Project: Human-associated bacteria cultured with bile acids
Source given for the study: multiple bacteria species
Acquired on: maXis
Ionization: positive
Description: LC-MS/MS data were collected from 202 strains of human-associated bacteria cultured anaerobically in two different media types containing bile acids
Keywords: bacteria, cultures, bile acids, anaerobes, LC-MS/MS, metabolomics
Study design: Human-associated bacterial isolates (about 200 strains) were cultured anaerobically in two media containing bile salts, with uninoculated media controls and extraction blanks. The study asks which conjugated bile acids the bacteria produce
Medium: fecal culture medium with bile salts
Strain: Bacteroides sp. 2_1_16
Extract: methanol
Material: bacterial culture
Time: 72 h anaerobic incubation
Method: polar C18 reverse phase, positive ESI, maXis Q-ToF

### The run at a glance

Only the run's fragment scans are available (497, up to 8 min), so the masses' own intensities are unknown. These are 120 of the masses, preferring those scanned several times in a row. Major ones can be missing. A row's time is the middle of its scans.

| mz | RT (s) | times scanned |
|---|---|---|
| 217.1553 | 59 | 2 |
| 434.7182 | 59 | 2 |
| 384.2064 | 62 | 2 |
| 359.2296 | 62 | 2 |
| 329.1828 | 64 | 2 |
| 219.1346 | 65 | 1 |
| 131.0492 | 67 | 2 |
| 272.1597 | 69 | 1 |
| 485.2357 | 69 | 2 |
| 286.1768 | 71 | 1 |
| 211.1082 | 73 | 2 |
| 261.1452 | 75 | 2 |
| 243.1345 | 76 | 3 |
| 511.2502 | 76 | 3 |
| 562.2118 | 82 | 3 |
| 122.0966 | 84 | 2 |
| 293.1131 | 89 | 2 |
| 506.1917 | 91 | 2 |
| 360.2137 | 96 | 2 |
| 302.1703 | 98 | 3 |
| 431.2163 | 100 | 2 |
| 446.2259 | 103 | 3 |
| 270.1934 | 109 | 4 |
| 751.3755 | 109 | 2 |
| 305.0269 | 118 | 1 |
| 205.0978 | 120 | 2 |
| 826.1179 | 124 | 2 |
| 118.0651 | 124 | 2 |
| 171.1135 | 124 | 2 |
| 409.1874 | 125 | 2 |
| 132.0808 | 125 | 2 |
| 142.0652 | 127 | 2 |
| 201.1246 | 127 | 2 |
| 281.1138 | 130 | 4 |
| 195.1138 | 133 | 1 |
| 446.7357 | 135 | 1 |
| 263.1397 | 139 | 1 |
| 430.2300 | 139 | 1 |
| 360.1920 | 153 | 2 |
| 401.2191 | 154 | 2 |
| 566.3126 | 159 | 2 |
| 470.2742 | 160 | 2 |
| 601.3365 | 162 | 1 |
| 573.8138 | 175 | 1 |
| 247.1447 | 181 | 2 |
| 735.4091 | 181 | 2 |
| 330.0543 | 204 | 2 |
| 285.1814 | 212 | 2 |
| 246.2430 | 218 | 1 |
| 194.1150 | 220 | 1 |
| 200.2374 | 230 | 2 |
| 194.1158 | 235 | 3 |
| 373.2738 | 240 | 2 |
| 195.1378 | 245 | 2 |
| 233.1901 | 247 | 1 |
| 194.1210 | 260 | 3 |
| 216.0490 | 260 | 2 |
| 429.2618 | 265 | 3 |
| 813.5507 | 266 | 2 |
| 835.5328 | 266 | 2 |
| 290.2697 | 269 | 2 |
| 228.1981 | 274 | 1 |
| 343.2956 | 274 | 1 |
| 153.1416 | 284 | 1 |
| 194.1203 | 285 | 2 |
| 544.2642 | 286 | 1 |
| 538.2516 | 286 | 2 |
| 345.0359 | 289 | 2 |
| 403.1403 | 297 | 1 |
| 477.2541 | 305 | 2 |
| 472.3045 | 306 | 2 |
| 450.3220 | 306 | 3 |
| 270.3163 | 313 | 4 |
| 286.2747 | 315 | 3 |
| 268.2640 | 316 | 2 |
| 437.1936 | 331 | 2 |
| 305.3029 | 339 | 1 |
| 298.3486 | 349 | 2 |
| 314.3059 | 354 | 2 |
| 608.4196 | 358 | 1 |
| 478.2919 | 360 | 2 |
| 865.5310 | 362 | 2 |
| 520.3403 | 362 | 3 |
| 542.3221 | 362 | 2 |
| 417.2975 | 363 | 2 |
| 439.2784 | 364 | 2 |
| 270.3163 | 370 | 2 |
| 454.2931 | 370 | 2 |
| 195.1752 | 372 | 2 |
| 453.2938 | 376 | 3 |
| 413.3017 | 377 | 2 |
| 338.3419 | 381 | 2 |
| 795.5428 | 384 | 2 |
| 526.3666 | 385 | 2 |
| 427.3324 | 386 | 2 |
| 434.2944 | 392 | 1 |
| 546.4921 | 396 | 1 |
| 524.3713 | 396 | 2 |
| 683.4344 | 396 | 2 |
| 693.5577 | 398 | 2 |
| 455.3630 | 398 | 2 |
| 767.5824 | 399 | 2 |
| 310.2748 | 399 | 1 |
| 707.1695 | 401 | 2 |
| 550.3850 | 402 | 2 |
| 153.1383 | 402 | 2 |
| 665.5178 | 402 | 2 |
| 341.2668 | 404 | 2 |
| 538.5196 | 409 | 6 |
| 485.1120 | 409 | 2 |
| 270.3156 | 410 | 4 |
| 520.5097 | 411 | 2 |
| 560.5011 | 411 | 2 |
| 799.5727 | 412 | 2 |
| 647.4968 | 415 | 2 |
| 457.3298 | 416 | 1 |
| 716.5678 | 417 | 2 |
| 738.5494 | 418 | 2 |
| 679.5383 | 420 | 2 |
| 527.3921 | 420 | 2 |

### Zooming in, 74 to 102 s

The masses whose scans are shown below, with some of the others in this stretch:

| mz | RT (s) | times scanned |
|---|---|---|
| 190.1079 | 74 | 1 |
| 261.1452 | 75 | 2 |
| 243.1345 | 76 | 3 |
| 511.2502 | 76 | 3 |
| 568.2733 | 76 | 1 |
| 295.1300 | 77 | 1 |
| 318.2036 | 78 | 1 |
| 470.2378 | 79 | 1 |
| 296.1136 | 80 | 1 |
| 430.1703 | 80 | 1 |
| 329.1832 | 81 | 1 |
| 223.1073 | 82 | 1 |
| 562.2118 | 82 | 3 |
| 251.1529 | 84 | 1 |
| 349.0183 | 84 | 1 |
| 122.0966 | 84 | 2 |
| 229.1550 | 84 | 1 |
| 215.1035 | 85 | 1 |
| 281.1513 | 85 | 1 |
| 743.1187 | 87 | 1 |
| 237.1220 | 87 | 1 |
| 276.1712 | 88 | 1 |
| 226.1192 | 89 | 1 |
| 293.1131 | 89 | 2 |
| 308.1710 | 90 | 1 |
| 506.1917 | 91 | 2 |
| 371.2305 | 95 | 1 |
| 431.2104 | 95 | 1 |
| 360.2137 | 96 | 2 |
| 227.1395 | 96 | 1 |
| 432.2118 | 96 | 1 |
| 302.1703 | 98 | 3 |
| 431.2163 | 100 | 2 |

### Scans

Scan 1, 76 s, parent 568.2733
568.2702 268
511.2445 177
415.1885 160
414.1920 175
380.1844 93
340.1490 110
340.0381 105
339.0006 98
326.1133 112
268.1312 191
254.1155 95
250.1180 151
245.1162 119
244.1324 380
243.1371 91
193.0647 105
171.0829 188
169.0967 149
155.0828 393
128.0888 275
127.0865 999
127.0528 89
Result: Likely formula C24H37N7O9 ([M+H]+, ion C24H38N7O9+). Estimated probability 0.83. Class: Polypeptides. This scan alone may not settle the call.
Peaks: 127.0865 C6H11N2O+ | 169.0967 C8H13N2O2+ | 193.0647 C14H9O+ | 243.1371 C16H19O2+ | 244.1324 C15H18NO2+ | 250.1180 C12H16N3O3+ | 254.1155 C12H12N7+ | 268.1312 C13H14N7+ | 326.1133 C19H18O5+• | 340.0381 C10H8N6O8+• | 568.2702 precursor

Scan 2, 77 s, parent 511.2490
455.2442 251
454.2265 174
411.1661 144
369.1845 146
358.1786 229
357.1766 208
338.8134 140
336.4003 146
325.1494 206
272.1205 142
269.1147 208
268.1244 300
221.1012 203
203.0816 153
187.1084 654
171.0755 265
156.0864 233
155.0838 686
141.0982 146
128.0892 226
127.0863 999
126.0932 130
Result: Best ion formula, uncertain: C22H35N6O8+. This scan alone may not settle the call. Estimated probability 0.64.
Peaks: 127.0863 C6H11N2O+ | 187.1084 C8H15N2O3+ | 203.0816 C11H11N2O2+ | 221.1012 C9H17O6+ | 268.1244 C7H18N5O6+ | 272.1205 C6H18N5O7+ | 325.1494 C14H21N4O5+ | 357.1766 C15H25N4O6+ | 411.1661 C21H23N4O5+
Ranked candidates for C22H34N6O8 [M+H]+: CC(NC(=O)C1CCCN1C(=O)CNC(=O)C1CC(O)CN1C(=O)C1CCCN1C(=O)CN)C(=O)O (11%) | none of these (89%)

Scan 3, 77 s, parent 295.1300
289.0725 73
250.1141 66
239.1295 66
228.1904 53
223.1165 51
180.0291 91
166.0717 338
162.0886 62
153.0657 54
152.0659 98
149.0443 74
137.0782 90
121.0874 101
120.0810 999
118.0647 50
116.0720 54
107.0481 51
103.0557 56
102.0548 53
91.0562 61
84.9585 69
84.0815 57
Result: Best ion formula, uncertain: C14H19N2O5+. Estimated probability 0.66.
Peaks: 84.0815 C5H10N+ | 102.0548 C4H8NO2+ | 118.0647 C8H8N+ | 120.0810 C8H10N+ | 149.0443 C5H9O5+ | 153.0657 C7H9N2O2+ | 166.0717 C5H12NO5+ | 180.0291 C8H6NO4+

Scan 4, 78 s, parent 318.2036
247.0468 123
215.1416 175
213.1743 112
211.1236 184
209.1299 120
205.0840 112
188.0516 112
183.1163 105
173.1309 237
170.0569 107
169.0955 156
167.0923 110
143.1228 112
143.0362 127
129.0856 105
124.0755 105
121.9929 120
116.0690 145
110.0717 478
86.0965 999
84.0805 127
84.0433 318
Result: Likely formula C14H27N3O5 ([M+H]+, ion C14H28N3O5+). This scan alone may not settle the call. Estimated probability 0.71.
Peaks: 84.0805 C5H10N+ | 86.0965 C5H12N+ | 110.0717 C5H8N3+ | 124.0755 C7H10NO+ | 143.0362 C9H5NO+• | 167.0923 C6H15O5+ | 170.0569 C6H8N3O3+ | 215.1416 C13H17N3+•
Ranked candidates for C14H27N3O5 [M+H]+: Val-Leu-Ser, CC(C)CC(NC(=O)C(N)C(C)C)C(=O)NC(CO)C(=O)O (12%) | Leu-Ser-Val, CC(C)CC(N)C(=O)NC(CO)C(=O)NC(C(=O)O)C(C)C (10%) | Ser-Leu-Val, CC(C)CC(NC(=O)C(N)CO)C(=O)NC(C(=O)O)C(C)C (6%) | Ser-Ile-Val, CCC(C)C(NC(=O)C(N)CO)C(=O)NC(C(=O)O)C(C)C (5%) | Leu-Val-Ser, CC(C)CC(N)C(=O)NC(C(=O)NC(CO)C(=O)O)C(C)C (5%) | none of these (62%)

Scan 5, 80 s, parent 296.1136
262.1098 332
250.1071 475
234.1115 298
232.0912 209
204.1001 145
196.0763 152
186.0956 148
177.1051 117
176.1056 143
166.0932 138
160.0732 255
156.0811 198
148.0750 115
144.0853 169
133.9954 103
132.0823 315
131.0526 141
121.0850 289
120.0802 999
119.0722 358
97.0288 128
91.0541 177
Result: Likely formula C14H17NO6 ([M+H]+, ion C14H18NO6+). Estimated probability 0.77.
Peaks: 91.0541 C7H7+ | 97.0288 C5H5O2+ | 119.0722 C8H9N+• | 120.0802 C8H10N+ | 148.0750 C9H10NO+ | 156.0811 C11H10N+ | 196.0763 C13H10NO+ | 234.1115 C13H16NO3+ (CH2O3 lost) | 250.1071 C13H16NO4+ (CH2O2 lost)

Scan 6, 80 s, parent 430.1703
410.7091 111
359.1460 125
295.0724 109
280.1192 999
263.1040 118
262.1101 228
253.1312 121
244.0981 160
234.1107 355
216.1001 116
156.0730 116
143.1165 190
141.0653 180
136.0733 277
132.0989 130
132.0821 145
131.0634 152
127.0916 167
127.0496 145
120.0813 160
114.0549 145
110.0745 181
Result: Composition C19H28NO10+; not identified further. This scan alone may not settle the call.

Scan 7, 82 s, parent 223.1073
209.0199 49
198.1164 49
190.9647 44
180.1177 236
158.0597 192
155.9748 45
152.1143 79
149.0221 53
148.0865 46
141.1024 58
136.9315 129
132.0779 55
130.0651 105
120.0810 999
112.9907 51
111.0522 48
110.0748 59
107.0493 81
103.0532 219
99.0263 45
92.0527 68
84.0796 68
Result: Likely formula C11H14N2O3 ([M+H]+, ion C11H15N2O3+). Estimated probability 0.80.
Peaks: 107.0493 C7H7O+ | 120.0810 C8H10N+ | 130.0651 C9H8N+ (C2H7NO3 lost) | 141.1024 C7H13N2O+ (C4H2O2 lost) | 158.0597 C10H8NO+

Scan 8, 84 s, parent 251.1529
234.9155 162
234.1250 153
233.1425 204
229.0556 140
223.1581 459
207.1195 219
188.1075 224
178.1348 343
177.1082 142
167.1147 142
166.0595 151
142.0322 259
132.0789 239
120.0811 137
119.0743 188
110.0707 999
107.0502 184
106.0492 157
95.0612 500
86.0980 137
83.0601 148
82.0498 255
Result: Precursor loses H2O to 233.1425, CO to 223.1581. By mass alone: 120.0811 C8H10N+, 95.0612 C5H7N2+, 83.0601 C4H7N2+. No formula scored well. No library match.

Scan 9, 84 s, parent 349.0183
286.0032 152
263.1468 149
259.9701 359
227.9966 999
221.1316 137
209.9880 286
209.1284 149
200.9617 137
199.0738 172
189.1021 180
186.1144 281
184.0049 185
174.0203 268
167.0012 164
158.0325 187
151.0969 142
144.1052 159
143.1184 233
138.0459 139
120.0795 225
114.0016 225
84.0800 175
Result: By mass alone: 143.1184 C7H15N2O+, 84.0800 C5H10N+. No formula scored well. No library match.

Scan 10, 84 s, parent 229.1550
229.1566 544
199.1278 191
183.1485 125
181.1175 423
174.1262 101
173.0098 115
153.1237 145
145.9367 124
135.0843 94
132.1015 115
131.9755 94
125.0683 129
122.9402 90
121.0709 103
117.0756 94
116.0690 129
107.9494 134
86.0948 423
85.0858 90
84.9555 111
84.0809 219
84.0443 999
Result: Precursor loses CH2O2 to 183.1485. By mass alone: 84.0809 C5H10N+, 84.0443 C4H6NO+. No formula scored well. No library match.

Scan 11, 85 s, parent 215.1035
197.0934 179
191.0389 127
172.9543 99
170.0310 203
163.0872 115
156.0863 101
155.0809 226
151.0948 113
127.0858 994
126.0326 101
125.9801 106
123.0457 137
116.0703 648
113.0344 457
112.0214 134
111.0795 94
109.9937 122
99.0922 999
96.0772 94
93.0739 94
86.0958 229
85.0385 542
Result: Best ion formula, uncertain: C9H15N2O4+. Estimated probability 0.67.
Peaks: 86.0958 C5H12N+ | 99.0922 C5H11N2+ | 113.0344 C4H5N2O2+ | 116.0703 C5H10NO2+ (C4H5NO2 lost) | 127.0858 C6H11N2O+ (C3H4O3 lost) | 155.0809 C7H11N2O2+ (C2H4O2 lost)

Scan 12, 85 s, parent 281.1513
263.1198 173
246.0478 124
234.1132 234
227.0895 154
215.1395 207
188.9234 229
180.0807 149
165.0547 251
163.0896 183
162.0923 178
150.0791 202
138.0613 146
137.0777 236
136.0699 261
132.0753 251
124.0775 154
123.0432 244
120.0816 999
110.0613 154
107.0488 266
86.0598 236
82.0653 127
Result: Best ion formula, uncertain: C14H21N2O4+. This scan alone may not settle the call.

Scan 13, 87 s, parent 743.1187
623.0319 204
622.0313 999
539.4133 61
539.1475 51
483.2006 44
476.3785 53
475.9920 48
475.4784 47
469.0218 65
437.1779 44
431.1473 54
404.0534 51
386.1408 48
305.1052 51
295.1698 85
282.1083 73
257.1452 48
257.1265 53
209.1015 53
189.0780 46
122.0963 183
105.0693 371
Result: By mass alone: 122.0963 C8H12N+, 105.0693 C8H9+. No formula scored well. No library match.

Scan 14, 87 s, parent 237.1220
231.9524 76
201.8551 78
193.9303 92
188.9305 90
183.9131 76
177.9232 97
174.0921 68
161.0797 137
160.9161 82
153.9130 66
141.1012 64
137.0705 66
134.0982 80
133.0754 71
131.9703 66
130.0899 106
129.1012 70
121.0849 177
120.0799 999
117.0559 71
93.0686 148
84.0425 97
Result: Likely formula C12H16N2O3 ([M+H]+, ion C12H17N2O3+). This scan alone may not settle the call. Estimated probability 0.79.
Peaks: 120.0799 C8H10N+ | 133.0754 C8H9N2+ | 137.0705 C7H9N2O+ | 174.0921 C11H12NO+ (CH5NO2 lost)

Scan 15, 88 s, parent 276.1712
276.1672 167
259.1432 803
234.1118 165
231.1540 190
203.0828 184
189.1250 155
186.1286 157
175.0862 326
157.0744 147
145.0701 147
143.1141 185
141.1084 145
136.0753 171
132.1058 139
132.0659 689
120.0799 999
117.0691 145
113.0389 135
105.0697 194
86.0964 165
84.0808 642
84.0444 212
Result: Best ion formula, uncertain: C15H22N3O2+. Estimated probability 0.56.
Peaks: 84.0444 C4H6NO+ | 84.0808 C5H10N+ | 86.0964 C5H12N+ | 105.0697 C8H9+ | 113.0389 C9H5+ | 117.0691 C9H9+ | 120.0799 C8H10N+ | 136.0753 C8H10NO+ | 175.0862 C10H11N2O+ | 186.1286 C13H16N+ (C2H6N2O2 lost) | 189.1250 C11H15N3+• | 259.1432 C15H19N2O2+ (NH3 lost)
Ranked candidates: 3-(4-aminobutyl)-6-benzylpiperazine-2,5-dione, NCCCCC1NC(=O)C(Cc2ccccc2)NC1=O as [M+H]+ (14%) | Lysylphenylalanine, NCCCCC(N)C(=O)NC(Cc1ccccc1)C(=O)O as [M+H-H2O]+ (8%) | none of these (78%)

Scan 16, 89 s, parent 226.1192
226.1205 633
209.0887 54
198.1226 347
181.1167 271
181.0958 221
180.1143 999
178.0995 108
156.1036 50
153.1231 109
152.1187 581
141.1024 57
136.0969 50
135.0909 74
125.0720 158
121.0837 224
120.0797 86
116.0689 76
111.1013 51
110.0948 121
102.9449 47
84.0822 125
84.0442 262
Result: Precursor loses CH2O2 to 180.1143, C2H2O3 to 152.1187. By mass alone: 135.0909 C8H11N2+, 84.0442 C4H6NO+. No formula scored well. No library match.

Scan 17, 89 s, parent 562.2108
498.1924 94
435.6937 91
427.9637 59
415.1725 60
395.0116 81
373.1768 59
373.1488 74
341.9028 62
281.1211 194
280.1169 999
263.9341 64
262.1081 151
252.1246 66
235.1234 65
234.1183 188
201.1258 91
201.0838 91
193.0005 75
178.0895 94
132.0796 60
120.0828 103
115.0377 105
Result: Best ion formula, uncertain: C24H36NO14+. This scan alone may not settle the call. Estimated probability 0.70.
Peaks: 252.1246 C13H18NO4+ | 262.1081 C14H16NO4+ | 280.1169 C14H18NO5+ | 373.1488 C17H25O9+

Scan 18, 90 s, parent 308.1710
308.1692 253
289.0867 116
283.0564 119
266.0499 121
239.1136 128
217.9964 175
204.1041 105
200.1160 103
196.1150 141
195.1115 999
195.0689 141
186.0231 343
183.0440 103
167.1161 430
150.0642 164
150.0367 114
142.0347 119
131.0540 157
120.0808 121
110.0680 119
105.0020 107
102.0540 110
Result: No formula scored well. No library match.

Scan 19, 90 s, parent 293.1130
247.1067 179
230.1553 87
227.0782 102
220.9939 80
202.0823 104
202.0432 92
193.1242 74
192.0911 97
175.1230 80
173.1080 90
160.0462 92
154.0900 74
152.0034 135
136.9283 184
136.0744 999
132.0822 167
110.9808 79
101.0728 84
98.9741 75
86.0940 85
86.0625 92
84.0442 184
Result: Best ion formula, uncertain: C14H17N2O5+.

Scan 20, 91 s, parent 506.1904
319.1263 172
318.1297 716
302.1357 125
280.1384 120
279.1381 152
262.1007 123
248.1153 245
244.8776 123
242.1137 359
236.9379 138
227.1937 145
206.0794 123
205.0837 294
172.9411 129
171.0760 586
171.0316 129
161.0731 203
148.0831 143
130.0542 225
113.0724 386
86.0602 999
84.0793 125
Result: By mass alone: 171.0760 C7H11N2O3+, 86.0602 C4H8NO+. No formula scored well. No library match.

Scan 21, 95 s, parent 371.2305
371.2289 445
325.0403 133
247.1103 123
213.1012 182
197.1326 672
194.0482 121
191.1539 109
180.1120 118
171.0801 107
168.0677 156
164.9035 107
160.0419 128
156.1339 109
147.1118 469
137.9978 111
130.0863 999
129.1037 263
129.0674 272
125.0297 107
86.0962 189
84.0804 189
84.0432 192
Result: Composition C17H31N4O5+; not identified further. This scan alone may not settle the call. Estimated probability 0.95.
Peaks: 84.0804 C5H10N+ | 86.0962 C5H12N+ | 130.0863 C6H12NO2+ | 168.0677 C11H8N2+• | 171.0801 C12H11O+ | 191.1539 C12H19N2+ | 197.1326 C15H17+ | 371.2289 precursor

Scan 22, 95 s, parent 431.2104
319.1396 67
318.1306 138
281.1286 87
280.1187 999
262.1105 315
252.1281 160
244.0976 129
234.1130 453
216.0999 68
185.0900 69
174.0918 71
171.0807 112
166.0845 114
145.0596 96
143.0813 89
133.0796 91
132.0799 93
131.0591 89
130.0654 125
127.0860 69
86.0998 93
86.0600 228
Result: By mass alone: 143.0813 C6H11N2O2+, 130.0654 C9H8N+, 86.0600 C4H8NO+. No formula scored well. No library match.

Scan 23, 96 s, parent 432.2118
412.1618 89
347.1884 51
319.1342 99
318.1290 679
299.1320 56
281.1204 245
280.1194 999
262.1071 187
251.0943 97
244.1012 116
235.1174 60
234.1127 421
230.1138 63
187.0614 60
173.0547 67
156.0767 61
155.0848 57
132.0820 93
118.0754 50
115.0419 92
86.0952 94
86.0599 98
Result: By mass alone: 173.0547 C6H9N2O4+, 156.0767 C6H10N3O2+, 155.0848 C12H11+, 86.0599 C4H8NO+. No formula scored well. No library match.

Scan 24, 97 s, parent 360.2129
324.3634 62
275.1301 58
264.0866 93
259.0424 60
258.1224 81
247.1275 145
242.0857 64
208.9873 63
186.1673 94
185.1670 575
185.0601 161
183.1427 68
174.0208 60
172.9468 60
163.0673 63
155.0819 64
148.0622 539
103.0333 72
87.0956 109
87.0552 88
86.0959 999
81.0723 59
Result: Likely formula C16H29N3O6 ([M+H]+, ion C16H30N3O6+). Estimated probability 0.77.
Peaks: 86.0959 C5H12N+ | 87.0552 C3H7N2O+ | 148.0622 C8H8N2O+• | 155.0819 C7H11N2O2+ | 185.0601 C12H9O2+ | 247.1275 C10H19N2O5+ | 258.1224 C14H16N3O2+
Ranked candidates for C16H29N3O6 [M+H]+: Ile-Val-Glu, CCC(C)C(N)C(=O)NC(C(=O)NC(CCC(=O)O)C(=O)O)C(C)C (15%) | Leu-Val-Glu, CC(C)CC(N)C(=O)NC(C(=O)NC(CCC(=O)O)C(=O)O)C(C)C (12%) | Val-Ile-Glu, CCC(C)C(NC(=O)C(N)C(C)C)C(=O)NC(CCC(=O)O)C(=O)O (5%) | Val-Leu-Glu, CC(C)CC(NC(=O)C(N)C(C)C)C(=O)NC(CCC(=O)O)C(=O)O (5%) | CCCC(NC(=O)C(N)C(C)CC)C(=O)NC(CCC(=O)O)C(=O)O (in silico) (3%) | none of these (60%)

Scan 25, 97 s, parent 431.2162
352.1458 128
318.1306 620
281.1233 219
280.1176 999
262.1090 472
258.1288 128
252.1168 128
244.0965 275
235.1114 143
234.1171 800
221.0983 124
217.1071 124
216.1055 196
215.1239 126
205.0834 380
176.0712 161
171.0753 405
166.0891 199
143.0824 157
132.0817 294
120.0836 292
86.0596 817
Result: By mass alone: 132.0817 C9H10N+, 86.0596 C4H8NO+. No formula scored well. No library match.

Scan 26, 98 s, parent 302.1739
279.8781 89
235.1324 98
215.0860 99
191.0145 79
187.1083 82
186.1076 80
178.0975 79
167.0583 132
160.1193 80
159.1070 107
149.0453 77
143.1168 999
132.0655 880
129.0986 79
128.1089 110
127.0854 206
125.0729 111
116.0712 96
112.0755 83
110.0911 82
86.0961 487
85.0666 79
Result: By mass alone: 132.0655 C5H10NO3+, 116.0712 C5H10NO2+, 86.0961 C5H12N+. No formula scored well. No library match.

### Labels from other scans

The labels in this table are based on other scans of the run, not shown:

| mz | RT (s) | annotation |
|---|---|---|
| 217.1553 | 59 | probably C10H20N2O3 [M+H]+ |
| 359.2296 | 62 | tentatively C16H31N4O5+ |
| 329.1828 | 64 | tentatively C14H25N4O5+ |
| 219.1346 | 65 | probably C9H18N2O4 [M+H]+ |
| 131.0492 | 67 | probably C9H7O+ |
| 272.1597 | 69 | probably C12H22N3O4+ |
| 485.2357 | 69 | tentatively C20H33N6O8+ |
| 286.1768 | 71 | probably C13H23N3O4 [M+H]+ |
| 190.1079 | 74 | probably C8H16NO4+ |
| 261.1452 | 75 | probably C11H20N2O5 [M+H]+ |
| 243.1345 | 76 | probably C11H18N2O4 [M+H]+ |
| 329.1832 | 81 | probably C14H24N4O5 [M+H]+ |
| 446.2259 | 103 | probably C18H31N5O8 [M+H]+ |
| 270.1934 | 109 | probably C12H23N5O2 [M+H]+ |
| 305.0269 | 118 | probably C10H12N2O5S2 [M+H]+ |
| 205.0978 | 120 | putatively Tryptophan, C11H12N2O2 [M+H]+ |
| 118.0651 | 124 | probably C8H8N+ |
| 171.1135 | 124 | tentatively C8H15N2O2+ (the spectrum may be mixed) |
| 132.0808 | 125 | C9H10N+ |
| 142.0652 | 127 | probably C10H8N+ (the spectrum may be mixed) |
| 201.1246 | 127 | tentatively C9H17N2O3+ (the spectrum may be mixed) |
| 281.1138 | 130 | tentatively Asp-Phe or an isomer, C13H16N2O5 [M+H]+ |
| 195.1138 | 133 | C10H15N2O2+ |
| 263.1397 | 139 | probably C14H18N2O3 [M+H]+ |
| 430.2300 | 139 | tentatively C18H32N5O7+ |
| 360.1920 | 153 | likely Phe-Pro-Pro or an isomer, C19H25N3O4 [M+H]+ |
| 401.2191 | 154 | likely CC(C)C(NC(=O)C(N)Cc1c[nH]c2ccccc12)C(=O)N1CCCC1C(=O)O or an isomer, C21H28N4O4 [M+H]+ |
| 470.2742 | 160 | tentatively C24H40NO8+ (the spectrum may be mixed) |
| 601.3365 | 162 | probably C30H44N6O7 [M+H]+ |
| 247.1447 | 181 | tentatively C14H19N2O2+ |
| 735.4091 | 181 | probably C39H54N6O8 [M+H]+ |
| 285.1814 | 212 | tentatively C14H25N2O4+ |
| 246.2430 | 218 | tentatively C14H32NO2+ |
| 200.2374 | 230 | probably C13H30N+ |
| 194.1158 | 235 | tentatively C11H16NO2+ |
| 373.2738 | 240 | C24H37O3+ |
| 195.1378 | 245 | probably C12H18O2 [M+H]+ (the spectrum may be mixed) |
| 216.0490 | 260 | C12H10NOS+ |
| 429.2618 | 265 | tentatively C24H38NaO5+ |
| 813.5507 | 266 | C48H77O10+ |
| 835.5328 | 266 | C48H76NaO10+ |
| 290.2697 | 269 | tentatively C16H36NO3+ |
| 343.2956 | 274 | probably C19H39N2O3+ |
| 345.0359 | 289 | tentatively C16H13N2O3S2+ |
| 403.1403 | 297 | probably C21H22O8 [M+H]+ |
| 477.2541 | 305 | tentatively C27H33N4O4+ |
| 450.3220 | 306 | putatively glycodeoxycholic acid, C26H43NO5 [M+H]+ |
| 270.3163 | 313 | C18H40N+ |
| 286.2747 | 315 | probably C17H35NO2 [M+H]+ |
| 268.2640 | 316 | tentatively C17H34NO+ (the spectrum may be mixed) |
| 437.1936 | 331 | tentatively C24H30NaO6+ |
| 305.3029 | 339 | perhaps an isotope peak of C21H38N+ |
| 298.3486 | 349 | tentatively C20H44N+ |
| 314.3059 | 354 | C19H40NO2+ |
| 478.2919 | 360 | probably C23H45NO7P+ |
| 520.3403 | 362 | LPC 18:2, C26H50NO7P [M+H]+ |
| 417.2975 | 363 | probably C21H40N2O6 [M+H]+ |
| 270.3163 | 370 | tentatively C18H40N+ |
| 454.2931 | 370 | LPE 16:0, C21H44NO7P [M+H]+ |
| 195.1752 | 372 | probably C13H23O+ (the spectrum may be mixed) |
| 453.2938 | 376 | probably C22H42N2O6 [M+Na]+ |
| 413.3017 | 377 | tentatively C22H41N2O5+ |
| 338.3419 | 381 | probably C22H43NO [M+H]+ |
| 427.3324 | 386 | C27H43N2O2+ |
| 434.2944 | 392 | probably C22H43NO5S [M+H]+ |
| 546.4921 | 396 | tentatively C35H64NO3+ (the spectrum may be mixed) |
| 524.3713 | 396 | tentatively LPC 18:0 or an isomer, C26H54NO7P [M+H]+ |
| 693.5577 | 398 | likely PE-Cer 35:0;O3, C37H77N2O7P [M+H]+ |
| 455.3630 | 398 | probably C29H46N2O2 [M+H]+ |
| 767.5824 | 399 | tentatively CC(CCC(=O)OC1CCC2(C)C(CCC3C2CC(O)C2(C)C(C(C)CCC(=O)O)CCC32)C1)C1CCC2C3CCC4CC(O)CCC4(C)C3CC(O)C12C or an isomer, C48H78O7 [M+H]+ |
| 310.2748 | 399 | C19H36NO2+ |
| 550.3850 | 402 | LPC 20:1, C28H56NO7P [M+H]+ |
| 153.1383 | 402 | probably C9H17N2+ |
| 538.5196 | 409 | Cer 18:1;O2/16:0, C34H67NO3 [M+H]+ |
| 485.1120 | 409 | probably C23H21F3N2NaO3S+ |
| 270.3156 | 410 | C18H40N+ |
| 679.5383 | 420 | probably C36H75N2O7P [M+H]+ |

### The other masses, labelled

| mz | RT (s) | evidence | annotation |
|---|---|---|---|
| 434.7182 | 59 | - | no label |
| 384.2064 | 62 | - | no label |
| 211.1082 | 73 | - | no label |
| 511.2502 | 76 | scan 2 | tentatively C22H35N6O8+ |
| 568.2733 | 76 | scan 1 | probably C24H37N7O9 [M+H]+ |
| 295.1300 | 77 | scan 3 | tentatively C14H19N2O5+ |
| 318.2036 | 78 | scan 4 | probably C14H27N3O5 [M+H]+ |
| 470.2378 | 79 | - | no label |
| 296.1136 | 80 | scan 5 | probably C14H17NO6 [M+H]+ |
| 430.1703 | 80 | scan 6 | probably C19H28NO10+ |
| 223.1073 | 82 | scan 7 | probably C11H14N2O3 [M+H]+ |
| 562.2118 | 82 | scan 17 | tentatively C24H36NO14+ |
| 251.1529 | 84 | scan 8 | no label |
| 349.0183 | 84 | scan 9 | no label |
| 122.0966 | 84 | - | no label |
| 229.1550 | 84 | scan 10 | no label |
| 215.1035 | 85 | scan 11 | tentatively C9H15N2O4+ |
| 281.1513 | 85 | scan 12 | tentatively C14H21N2O4+ |
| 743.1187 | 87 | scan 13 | no label |
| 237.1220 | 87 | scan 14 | probably C12H16N2O3 [M+H]+ |
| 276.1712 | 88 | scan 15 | tentatively C15H22N3O2+ |
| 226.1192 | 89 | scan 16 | no label |
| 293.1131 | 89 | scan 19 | tentatively C14H17N2O5+ |
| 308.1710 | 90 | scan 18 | no label |
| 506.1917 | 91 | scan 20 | no label |
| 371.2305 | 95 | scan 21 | probably C17H31N4O5+ |
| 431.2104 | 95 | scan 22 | no label |
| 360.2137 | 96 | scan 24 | probably C16H29N3O6 [M+H]+ |
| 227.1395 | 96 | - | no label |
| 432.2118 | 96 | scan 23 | no label |
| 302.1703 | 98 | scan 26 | no label |
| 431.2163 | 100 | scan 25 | no label |
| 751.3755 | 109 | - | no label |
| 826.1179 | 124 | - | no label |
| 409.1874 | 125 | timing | probably [2M+H]+ of the molecule that gives 205.0978 (putatively Tryptophan) |
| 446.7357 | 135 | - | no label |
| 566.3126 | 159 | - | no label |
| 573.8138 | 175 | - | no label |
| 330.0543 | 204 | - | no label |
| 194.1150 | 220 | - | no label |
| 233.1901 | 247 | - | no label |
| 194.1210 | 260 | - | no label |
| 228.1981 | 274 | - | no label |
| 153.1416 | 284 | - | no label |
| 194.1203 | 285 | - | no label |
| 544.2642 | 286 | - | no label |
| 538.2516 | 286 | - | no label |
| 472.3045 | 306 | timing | probably [M+Na]+ of the molecule that gives 450.3220 (putatively glycodeoxycholic acid) |
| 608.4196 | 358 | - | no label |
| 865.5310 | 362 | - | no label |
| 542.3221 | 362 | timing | probably [M+Na]+ of the molecule that gives 520.3403 (LPC 18:2) |
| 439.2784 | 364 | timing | probably [M+Na]+ of the molecule that gives 417.2975 (C21H40N2O6) |
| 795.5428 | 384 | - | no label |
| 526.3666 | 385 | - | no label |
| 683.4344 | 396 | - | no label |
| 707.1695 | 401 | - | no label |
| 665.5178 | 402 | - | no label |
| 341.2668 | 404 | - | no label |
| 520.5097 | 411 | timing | probably [M+H-H2O]+ of the molecule that gives 538.5196 (Cer 18:1;O2/16:0) |
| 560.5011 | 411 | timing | probably [M+Na]+ of the molecule that gives 538.5196 (Cer 18:1;O2/16:0) |
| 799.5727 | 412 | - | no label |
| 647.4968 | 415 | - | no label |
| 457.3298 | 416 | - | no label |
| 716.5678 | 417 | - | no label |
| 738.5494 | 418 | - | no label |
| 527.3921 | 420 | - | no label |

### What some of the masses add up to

- At 120 s, 2 masses probably come from one molecule, putatively Tryptophan (C11H12N2O2): 205.0978 [M+H]+ and 409.1874 [2M+H]+.
- At 306 s, 2 masses probably come from one molecule, putatively glycodeoxycholic acid (C26H43NO5): 450.3220 [M+H]+ and 472.3045 [M+Na]+.
- At 362 s, 2 masses probably come from one molecule, LPC 18:2 (C26H50NO7P): 520.3403 [M+H]+ and 542.3221 [M+Na]+.
- At 363 s, 2 masses probably come from one molecule, C21H40N2O6: 417.2975 [M+H]+ and 439.2784 [M+Na]+.
- At 409 s, 3 masses probably come from one molecule, Cer 18:1;O2/16:0 (C34H67NO3): 538.5196 [M+H]+, 560.5011 [M+Na]+ and 520.5097 [M+H-H2O]+.